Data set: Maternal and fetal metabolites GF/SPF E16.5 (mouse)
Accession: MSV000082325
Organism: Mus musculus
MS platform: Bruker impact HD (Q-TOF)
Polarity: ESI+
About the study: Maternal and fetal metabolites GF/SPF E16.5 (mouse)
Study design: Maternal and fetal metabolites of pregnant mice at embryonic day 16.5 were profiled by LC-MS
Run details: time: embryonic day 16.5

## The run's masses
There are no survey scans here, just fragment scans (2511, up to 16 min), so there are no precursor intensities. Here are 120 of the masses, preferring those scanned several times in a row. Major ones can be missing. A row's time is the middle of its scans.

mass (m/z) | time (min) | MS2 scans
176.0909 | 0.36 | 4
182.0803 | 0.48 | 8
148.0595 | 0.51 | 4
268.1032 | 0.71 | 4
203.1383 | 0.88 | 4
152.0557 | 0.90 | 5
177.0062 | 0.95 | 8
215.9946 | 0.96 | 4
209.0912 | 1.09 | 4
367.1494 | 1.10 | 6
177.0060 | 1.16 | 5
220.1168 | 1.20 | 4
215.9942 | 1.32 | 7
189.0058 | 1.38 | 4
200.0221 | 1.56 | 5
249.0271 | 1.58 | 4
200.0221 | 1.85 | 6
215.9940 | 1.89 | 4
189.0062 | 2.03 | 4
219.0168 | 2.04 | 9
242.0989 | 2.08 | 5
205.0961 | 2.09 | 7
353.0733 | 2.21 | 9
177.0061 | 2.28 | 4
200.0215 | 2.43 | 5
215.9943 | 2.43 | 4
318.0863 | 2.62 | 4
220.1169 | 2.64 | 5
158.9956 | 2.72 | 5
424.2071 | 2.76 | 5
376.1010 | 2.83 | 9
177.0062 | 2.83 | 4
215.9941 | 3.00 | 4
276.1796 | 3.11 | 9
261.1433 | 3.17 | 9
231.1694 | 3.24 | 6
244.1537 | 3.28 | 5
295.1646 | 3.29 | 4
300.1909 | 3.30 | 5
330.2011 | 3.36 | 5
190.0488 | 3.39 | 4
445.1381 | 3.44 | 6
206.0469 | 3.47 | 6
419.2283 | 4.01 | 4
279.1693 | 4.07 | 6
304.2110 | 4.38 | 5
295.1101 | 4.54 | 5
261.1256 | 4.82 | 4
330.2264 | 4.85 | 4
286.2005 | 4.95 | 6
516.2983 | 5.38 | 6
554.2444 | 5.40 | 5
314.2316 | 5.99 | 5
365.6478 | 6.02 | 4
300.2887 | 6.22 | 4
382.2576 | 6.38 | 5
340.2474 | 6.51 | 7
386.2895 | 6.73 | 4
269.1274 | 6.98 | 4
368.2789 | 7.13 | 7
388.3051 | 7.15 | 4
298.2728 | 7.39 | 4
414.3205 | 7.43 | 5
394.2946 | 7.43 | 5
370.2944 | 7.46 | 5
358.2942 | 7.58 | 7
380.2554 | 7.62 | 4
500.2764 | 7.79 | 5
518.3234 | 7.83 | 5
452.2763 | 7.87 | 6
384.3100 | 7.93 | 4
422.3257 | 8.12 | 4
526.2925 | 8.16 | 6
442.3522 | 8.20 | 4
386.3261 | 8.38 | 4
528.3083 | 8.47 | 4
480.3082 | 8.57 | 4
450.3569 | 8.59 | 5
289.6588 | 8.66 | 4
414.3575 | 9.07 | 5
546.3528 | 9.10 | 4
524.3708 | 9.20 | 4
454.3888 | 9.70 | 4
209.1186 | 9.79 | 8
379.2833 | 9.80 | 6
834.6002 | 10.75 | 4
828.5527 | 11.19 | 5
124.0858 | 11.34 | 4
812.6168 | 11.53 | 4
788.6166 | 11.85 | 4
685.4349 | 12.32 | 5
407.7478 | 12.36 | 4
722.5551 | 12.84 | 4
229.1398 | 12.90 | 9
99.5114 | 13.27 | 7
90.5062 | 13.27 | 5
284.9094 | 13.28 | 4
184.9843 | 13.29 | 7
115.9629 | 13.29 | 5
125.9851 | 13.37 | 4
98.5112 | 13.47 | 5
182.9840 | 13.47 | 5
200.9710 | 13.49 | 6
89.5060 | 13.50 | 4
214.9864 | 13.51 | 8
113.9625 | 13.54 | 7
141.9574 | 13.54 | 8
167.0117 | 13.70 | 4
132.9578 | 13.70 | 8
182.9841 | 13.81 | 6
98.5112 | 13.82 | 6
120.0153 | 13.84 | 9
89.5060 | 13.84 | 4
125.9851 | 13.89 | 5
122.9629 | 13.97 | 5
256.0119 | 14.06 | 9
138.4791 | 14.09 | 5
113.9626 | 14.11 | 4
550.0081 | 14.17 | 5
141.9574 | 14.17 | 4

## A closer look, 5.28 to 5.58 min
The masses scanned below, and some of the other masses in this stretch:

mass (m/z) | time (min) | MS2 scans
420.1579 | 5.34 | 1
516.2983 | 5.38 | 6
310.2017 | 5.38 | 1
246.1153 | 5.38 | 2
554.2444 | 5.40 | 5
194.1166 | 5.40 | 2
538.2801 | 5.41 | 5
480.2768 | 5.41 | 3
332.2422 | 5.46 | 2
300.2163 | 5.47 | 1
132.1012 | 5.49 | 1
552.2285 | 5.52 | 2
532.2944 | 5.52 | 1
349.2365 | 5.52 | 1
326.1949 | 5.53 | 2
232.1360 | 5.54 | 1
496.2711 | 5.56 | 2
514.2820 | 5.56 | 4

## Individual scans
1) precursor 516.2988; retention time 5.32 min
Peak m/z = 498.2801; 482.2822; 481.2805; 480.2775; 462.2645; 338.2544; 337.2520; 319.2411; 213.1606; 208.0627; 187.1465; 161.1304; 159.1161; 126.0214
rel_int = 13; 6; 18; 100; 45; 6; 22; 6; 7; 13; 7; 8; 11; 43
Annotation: [M+H]+ of C26H45NO7S; best candidate, uncertain: taurohyocholic acid, CC(CCC(=O)NCCS(=O)(=O)O)C1CCC2C3C(O)C(O)C4CC(O)CCC4(C)C3CCC12C. Confidence 0.55. Class: Steroids and steroid derivatives.
Candidates for C26H45NO7S [M+H]+, with the chance of each: taurohyocholic acid, CC(CCC(=O)NCCS(=O)(=O)O)C1CCC2C3C(O)C(O)C4CC(O)CCC4(C)C3CCC12C 0.55 | CC(CCC(=O)NCCS(=O)(=O)O)C1CCC2C3CC(O)C4CC(O)CCC4(C)C3CC(O)C12C 0.07 | CC(CCC(=O)NCCS(=O)(=O)O)C1CCC2C3(O)CCC4CC(O)CCC4(C)C3CC(O)C12C 0.05 | not listed 0.33
Peak formulas, by exact mass: 126.0214: C2H8NO3S+ | 159.1161: C12H15+ | 161.1304: C12H17+ | 187.1465: C14H19+ | 208.0627: C7H14NO4S+ | 213.1606: C16H21+ | 462.2645: C26H40NO4S+ loss of 3 H2O | 480.2775: C26H42NO5S+ loss of 2 H2O

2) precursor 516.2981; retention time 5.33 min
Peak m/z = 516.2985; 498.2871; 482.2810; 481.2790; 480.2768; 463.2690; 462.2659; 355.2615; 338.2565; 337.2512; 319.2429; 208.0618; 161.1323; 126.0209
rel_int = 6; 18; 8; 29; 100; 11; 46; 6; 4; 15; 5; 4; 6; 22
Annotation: taurohyocholic acid, C26H45NO7S, [M+H]+, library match (level 2). SMILES CC(CCC(=O)NCCS(=O)(=O)O)C1CCC2C3C(O)C(O)C4CC(O)CCC4(C)C3CCC12C.
Peak formulas, by exact mass: 126.0209: C2H8NO3S+ | 462.2659: C26H40NO4S+ loss of 3 H2O | 480.2768: C26H42NO5S+ loss of 2 H2O | 498.2871: C26H44NO6S+ loss of H2O | 516.2985: C26H46NO7S+ precursor

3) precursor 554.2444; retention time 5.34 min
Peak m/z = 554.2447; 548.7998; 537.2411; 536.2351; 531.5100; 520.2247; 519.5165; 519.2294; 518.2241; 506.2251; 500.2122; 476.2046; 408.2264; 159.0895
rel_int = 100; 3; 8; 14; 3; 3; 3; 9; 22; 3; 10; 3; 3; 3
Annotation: Neutral losses: H2O to 536.2351, 2 H2O to 518.2241, 3 H2O to 500.2122. Ranked ion formulas (unconfirmed): C27H37N3NaO8+ 0.11.

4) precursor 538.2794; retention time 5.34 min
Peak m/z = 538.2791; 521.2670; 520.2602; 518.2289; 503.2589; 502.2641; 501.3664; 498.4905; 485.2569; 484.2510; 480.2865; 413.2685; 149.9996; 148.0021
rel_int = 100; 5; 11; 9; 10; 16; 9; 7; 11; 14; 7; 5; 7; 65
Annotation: Comes out with scan 2, and together they fit one molecule, C26H45NO7S, as [M+H]+ there and [M+Na]+ here. So this ion is probably C26H45NNaO7S+.
Peak formulas, by exact mass: 480.2865: C24H43NNaO7+ loss of C2H2S | 485.2569: C25H41O7S+ loss of CH4NNa | 538.2791: C26H45NNaO7S+ precursor

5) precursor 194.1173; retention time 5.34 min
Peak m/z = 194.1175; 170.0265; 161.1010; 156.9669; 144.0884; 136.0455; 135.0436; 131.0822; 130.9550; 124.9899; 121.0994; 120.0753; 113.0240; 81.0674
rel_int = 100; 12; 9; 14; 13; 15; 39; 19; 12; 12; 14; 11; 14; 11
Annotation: Tentative composition C11H16NO2+.

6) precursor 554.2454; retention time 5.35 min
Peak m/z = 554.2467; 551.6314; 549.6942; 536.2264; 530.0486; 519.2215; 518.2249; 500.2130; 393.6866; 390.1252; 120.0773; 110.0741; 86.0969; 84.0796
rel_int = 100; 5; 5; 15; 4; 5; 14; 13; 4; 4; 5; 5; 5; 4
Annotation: Neutral losses: 2 H2O to 518.2249, 3 H2O to 500.2130. Fragments with one fitting formula: 86.0969 C5H12N+, 84.0796 C5H10N+. Possible markers: 86.0969 (leucine or isoleucine immonium), 84.0796 (lysine or pipecolate immonium).

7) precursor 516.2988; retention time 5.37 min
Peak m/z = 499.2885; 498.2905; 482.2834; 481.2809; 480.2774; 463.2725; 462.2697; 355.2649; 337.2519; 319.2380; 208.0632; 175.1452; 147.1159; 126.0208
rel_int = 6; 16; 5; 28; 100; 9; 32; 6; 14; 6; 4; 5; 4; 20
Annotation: [M+H]+ of C26H45NO7S; best candidate, uncertain: taurohyocholic acid, CC(CCC(=O)NCCS(=O)(=O)O)C1CCC2C3C(O)C(O)C4CC(O)CCC4(C)C3CCC12C. Confidence 0.55. Class: Steroids and steroid derivatives.
Candidates for C26H45NO7S [M+H]+, with the chance of each: taurohyocholic acid, CC(CCC(=O)NCCS(=O)(=O)O)C1CCC2C3C(O)C(O)C4CC(O)CCC4(C)C3CCC12C 0.55 | CC(CCC(=O)NCCS(=O)(=O)O)C1CCC2C3CC(O)C4CC(O)CCC4(C)C3CC(O)C12C 0.07 | CC(CCC(=O)NCCS(=O)(=O)O)C1CCC2C3(O)CCC4CC(O)CCC4(C)C3CC(O)C12C 0.05 | not listed 0.33
Peak formulas, by exact mass: 126.0208: C2H8NO3S+ | 147.1159: C11H15+ | 208.0632: C7H14NO4S+ | 319.2380: C24H31+ | 355.2649: C21H39O2S+ | 480.2774: C26H42NO5S+ loss of 2 H2O

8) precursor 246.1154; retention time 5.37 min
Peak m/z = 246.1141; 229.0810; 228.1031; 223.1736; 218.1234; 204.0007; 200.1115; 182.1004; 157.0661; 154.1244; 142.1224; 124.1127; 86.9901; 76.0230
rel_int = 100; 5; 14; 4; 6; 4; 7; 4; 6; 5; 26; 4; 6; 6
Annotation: Neutral losses: H2O to 228.1031, CH2O2 + H2O to 182.1004. Ranked ion formulas (unconfirmed): C11H20NO3S+ 0.53. The first would be C11H19NO3S as [M+H]+. Assuming C11H20NO3S+: fragment formulas: 228.1031 C11H18NO2S+, 157.0661 C8H13OS+, 142.1224 C8H16NO+, 124.1127 C8H14N+, 86.9901 C3H3OS+.

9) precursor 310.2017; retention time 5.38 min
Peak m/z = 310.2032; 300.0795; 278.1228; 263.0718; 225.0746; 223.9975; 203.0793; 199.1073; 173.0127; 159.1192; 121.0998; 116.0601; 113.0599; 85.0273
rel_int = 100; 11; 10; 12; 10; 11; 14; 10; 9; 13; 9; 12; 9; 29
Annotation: Fragments with one fitting formula: 113.0599 C6H9O2+.

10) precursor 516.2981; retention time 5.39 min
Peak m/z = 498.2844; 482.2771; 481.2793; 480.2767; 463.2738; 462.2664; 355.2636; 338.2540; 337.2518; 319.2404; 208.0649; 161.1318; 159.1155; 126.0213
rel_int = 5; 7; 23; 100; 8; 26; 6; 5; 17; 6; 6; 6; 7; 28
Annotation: C26H45NO7S, [M+H]+: taurohyocholic acid or an isomer (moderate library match). CC(CCC(=O)NCCS(=O)(=O)O)C1CCC2C3C(O)C(O)C4CC(O)CCC4(C)C3CCC12C.
Peak formulas, by exact mass: 126.0213: C2H8NO3S+ | 159.1155: C12H15+ | 161.1318: C12H17+ | 462.2664: C26H40NO4S+ loss of 3 H2O | 480.2767: C26H42NO5S+ loss of 2 H2O

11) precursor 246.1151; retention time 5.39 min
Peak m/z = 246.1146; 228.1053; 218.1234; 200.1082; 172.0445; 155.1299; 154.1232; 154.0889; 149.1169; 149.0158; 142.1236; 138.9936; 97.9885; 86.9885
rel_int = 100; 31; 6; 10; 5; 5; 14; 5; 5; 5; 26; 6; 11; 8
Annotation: Neutral losses: CH2O2 to 200.1082.

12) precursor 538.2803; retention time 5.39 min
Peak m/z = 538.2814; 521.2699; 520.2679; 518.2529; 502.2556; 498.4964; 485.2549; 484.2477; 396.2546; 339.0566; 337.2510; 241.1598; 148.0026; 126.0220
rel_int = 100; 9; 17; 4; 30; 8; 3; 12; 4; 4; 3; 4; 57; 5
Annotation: Comes out with scan 2, and together they fit one molecule, C26H45NO7S, as [M+H]+ there and [M+Na]+ here. That would make the ion C26H45NNaO7S+.
Candidates for C26H45NO7S [M+Na]+, with the chance of each: taurohyocholic acid, CC(CCC(=O)NCCS(=O)(=O)O)C1CCC2C3C(O)C(O)C4CC(O)CCC4(C)C3CCC12C 0.07 | CC(CCC(=O)NCCS(=O)(=O)O)C1CCC2C3(O)CCC4CC(O)CCC4(C)C3CC(O)C12C 0.05 | CC(CCC(=O)NCCS(=O)(=O)O)C1CCC2C3CC(O)C4CC(O)CCC4(C)C3CC(O)C12C 0.03 | not listed 0.85
Peak formulas, by exact mass: 126.0220: C2H8NO3S+ | 520.2679: C26H43NNaO6S+ loss of H2O | 538.2814: C26H45NNaO7S+ precursor

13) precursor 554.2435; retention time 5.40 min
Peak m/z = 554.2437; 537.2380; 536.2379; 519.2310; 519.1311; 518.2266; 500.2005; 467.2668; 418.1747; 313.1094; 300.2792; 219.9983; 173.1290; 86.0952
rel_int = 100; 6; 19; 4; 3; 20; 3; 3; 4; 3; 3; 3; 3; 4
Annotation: Fragments with one fitting formula: 86.0952 C5H12N+. Possible markers: 86.0952 (leucine or isoleucine immonium).

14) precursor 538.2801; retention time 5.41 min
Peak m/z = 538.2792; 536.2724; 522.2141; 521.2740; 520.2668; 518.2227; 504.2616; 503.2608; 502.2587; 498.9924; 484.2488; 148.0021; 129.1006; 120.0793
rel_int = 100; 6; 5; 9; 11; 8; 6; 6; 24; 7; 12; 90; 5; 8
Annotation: Appears at about the same time as scan 2, and together they fit one molecule, C26H45NO7S, as [M+H]+ there and [M+Na]+ here. So this ion is probably C26H45NNaO7S+.
Peak formulas, by exact mass: 120.0793: C8H10N+ | 520.2668: C26H43NNaO6S+ loss of H2O

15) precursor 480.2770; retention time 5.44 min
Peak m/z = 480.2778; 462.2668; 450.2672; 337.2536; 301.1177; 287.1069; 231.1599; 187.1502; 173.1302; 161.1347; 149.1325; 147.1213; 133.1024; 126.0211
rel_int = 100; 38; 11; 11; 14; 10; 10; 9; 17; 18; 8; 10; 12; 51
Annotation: Tentative composition C26H42NO5S+. Confidence 0.82. Class: Steroids and steroid derivatives. Possibly formed in the source.
Peak formulas, by exact mass: 126.0211: C2H8NO3S+ | 133.1024: C7H17S+ | 149.1325: C11H17+ | 161.1347: C9H21S+ | 173.1302: C13H17+ | 187.1502: C11H23S+ | 337.2536: C21H37OS+ | 450.2672: C25H40NO4S+ loss of CH2O | 462.2668: C26H40NO4S+ loss of H2O | 480.2778: C26H42NO5S+ precursor

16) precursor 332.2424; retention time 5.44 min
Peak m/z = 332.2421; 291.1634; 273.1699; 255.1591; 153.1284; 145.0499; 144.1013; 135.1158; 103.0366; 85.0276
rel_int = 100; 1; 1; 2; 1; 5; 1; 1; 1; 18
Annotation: [M+H]+ of CAR 10:0;O, C17H33NO5 (rule-based lipid annotation). Only the carbons, unsaturation and extra oxygens of the chain are known.
Peak formulas, by exact mass: 85.0276: C4H5O2+ | 144.1013: C7H14NO2+ | 145.0499: C6H9O4+ | 255.1591: C14H23O4+ | 273.1699: C14H25O5+ loss of C3H9N | 332.2421: C17H34NO5+ precursor

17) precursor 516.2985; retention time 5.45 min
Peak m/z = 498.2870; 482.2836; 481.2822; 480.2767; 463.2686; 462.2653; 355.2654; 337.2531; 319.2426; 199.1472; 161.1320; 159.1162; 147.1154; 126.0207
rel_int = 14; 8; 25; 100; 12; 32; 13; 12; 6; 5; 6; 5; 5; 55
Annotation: Formula C26H45NO7S, ion [M+H]+. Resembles taurohyocholic acid (CC(CCC(=O)NCCS(=O)(=O)O)C1CCC2C3C(O)C(O)C4CC(O)CCC4(C)C3CCC12C) but not peak for peak; possibly an isomer.
Peak formulas, by exact mass: 126.0207: C2H8NO3S+ | 355.2654: C21H39O2S+ | 462.2653: C26H40NO4S+ loss of 3 H2O | 480.2767: C26H42NO5S+ loss of 2 H2O | 498.2870: C26H44NO6S+ loss of H2O

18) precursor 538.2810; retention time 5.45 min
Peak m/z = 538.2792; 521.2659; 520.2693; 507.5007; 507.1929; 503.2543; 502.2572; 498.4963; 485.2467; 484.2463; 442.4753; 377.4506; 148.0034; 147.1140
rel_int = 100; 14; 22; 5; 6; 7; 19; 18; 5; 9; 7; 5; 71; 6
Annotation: Appears at about the same time as scan 2, and together they fit one molecule, C26H45NO7S, as [M+H]+ there and [M+Na]+ here. The ion is then C26H45NNaO7S+.
Candidates for C26H45NO7S [M+Na]+, with the chance of each: CC(CCC(=O)NCCS(=O)(=O)O)C1CCC2C3(O)CCC4CC(O)CCC4(C)C3CC(O)C12C 0.07 | CC(CCC(=O)NCCS(=O)(=O)O)C1CCC2C3CC(O)C4CC(O)CCC4(C)C3CC(O)C12C 0.05 | not listed 0.88
Peak formulas, by exact mass: 485.2467: C23H42NaO7S+ loss of C3H3N | 520.2693: C26H43NNaO6S+ loss of H2O | 538.2792: C26H45NNaO7S+ precursor

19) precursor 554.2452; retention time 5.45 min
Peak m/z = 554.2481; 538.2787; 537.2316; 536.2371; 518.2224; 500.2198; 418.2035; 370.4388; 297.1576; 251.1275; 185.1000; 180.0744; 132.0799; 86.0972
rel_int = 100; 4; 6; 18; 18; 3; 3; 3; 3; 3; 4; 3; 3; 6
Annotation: Neutral losses: 2 H2O to 518.2224. Fragments with one fitting formula: 132.0799 C9H10N+, 86.0972 C5H12N+. Possible markers: 86.0972 (leucine or isoleucine immonium). Ranked ion formulas (unconfirmed): C27H37N3NaO8+ 0.24.

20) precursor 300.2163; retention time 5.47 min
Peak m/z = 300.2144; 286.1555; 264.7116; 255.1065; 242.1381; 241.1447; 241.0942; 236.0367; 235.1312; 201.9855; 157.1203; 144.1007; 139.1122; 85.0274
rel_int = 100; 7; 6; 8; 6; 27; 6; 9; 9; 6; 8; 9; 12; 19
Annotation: Lipid: CAR 9:1 (C16H29NO4, [M+H]+). Double-bond position and branching are not determined.
Peak formulas, by exact mass: 85.0274: C4H5O2+ | 139.1122: C9H15O+ | 144.1007: C7H14NO2+ | 157.1203: C9H17O2+ | 242.1381: C12H20NO4+ loss of C4H10 | 300.2144: C16H30NO4+ precursor

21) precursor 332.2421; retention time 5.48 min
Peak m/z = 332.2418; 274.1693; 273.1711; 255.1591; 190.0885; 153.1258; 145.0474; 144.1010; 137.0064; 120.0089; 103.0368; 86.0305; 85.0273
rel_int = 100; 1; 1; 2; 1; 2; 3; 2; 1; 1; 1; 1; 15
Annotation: CAR 10:0;O, C17H33NO5, [M+H]+; acylcarnitine by its class-specific fragments. Only the carbons, unsaturation and extra oxygens of the chain are known.
Peak formulas, by exact mass: 85.0273: C4H5O2+ | 144.1010: C7H14NO2+ | 145.0474: C6H9O4+ | 153.1258: C10H17O+ | 255.1591: C14H23O4+ | 332.2418: C17H34NO5+ precursor

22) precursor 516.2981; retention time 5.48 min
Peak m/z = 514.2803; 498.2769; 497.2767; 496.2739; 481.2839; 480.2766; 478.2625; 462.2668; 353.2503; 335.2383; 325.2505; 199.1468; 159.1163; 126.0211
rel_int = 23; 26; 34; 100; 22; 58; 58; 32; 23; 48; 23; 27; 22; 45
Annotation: Ion formula C26H46NO7S+; adduct and structure open. Confidence 1.00.
Peak formulas, by exact mass: 126.0211: C2H8NO3S+ | 159.1163: C12H15+ | 199.1468: C15H19+ | 325.2505: C23H33O+ | 462.2668: C26H40NO4S+ loss of 3 H2O | 480.2766: C26H42NO5S+ loss of 2 H2O

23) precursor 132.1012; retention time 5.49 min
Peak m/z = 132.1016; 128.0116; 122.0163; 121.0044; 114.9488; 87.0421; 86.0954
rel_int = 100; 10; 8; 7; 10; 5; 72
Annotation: Ion C6H14NO2+, likely [M+H]+ of C6H13NO2; structure open. Confidence 0.96.
Candidates for C6H13NO2 [M+H]+, with the chance of each: Leucine, CC(C)CC(N)C(=O)O 0.14 | Isoleucine, CCC(C)C(N)C(=O)O 0.06 | not listed 0.80
Peak formulas, by exact mass: 86.0954: C5H12N+ loss of CH2O2 | 87.0421: C4H7O2+ loss of C2H7N | 132.1016: C6H14NO2+ precursor

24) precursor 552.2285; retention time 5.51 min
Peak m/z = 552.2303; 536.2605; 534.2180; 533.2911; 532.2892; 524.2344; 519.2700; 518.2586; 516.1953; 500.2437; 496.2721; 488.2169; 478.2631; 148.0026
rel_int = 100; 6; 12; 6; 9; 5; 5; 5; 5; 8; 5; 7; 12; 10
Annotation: Neutral losses: H2O to 534.2180, CO to 524.2344.

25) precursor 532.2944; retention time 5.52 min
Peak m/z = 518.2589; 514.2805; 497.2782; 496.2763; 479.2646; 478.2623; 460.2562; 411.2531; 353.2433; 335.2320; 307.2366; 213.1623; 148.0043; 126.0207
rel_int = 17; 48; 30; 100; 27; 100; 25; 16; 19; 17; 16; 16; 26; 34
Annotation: [M+H]+ of C26H45NO8S; a weak lead is CC(CC(O)C(=O)NCCS(=O)(=O)O)C1CCC2C3C(O)CC4CC(O)CCC4(C)C3CC(O)C12C or something close to it. Confidence 0.50.
Candidates for C26H45NO8S [M+H]+, with the chance of each: CC(CC(O)C(=O)NCCS(=O)(=O)O)C1CCC2C3C(O)CC4CC(O)CCC4(C)C3CC(O)C12C 0.21 | CC(CC(O)C(=O)NCCS(=O)(=O)O)C1CC(O)C2C3C(O)CC4CC(O)CCC4(C)C3CCC12C 0.03 | not listed 0.76
Peak formulas, by exact mass: 126.0207: C2H8NO3S+ | 148.0043: C4H6NO3S+ | 213.1623: C16H21+ | 335.2320: C24H31O+ | 353.2433: C24H33O2+ | 411.2531: C23H39O4S+ | 478.2623: C26H40NO5S+ loss of 3 H2O | 514.2805: C26H44NO7S+ loss of H2O

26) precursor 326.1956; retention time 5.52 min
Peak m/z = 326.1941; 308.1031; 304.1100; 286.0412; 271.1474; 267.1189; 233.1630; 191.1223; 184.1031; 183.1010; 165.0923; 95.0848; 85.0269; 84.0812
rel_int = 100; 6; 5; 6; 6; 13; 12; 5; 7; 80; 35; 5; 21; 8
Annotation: Fragments with one fitting formula: 95.0848 C7H11+, 84.0812 C5H10N+.

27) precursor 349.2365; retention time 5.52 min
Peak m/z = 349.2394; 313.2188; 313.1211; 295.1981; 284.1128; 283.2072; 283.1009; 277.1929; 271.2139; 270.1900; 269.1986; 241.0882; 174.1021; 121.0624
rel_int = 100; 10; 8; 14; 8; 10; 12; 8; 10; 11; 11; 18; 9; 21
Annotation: No confident match or formula.

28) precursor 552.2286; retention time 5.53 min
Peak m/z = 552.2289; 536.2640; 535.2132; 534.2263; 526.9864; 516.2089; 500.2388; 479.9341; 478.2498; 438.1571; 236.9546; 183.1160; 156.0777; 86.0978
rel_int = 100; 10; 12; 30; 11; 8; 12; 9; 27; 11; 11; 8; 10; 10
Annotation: Neutral losses: 2 H2O to 516.2089.

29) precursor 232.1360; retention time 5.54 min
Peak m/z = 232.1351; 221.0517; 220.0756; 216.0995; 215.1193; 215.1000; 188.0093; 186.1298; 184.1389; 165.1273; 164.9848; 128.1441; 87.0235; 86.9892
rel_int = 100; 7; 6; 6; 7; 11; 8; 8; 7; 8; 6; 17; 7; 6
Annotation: Neutral losses: CH2O2 to 186.1298.

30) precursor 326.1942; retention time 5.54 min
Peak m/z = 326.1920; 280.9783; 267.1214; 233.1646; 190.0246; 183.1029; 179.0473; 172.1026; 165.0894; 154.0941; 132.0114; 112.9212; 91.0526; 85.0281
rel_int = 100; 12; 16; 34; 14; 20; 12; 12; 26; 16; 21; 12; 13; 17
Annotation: Tentative composition C17H28NO5+. The call may need more than this one scan.

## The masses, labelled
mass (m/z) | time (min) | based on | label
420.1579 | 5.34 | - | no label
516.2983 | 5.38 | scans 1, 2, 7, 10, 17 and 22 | putatively taurohyocholic acid, C26H45NO7S [M+H]+
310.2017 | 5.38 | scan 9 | no label
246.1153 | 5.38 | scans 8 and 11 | no label
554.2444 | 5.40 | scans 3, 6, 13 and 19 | no label
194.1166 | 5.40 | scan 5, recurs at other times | tentatively C11H16NO2+ (perhaps background, or a peak's tail)
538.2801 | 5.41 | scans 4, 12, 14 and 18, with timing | probably [M+Na]+ of the molecule that gives 516.2983 (putatively taurohyocholic acid)
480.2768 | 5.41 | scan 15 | tentatively C26H42NO5S+
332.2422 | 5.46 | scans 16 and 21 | CAR 10:0;O, C17H33NO5 [M+H]+
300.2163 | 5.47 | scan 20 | CAR 9:1, C16H29NO4 [M+H]+
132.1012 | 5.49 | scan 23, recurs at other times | probably C6H13NO2 [M+H]+ (perhaps background, or a peak's tail)
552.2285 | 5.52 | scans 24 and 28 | no label
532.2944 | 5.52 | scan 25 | tentatively CC(CC(O)C(=O)NCCS(=O)(=O)O)C1CCC2C3C(O)CC4CC(O)CCC4(C)C3CC(O)C12C or an isomer, C26H45NO8S [M+H]+
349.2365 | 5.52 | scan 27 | no label
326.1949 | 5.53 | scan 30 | tentatively C17H28NO5+
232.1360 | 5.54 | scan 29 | no label
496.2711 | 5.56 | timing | probably [M+H-2H2O]+ of the molecule that gives 532.2944 (C26H45NO8S)
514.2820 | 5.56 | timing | probably [M+H-H2O]+ of the molecule that gives 532.2944 (C26H45NO8S)

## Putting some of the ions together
- At 5.38 min, 2 masses probably come from one molecule, putatively taurohyocholic acid (C26H45NO7S): 516.2983 [M+H]+ and 538.2801 [M+Na]+.
- At 5.52 min, 3 masses probably come from one molecule, tentatively CC(CC(O)C(=O)NCCS(=O)(=O)O)C1CCC2C3C(O)CC4CC(O)CCC4(C)C3CC(O)C12C or an isomer (C26H45NO8S): 532.2944 [M+H]+, 514.2820 [M+H-H2O]+ and 496.2711 [M+H-2H2O]+.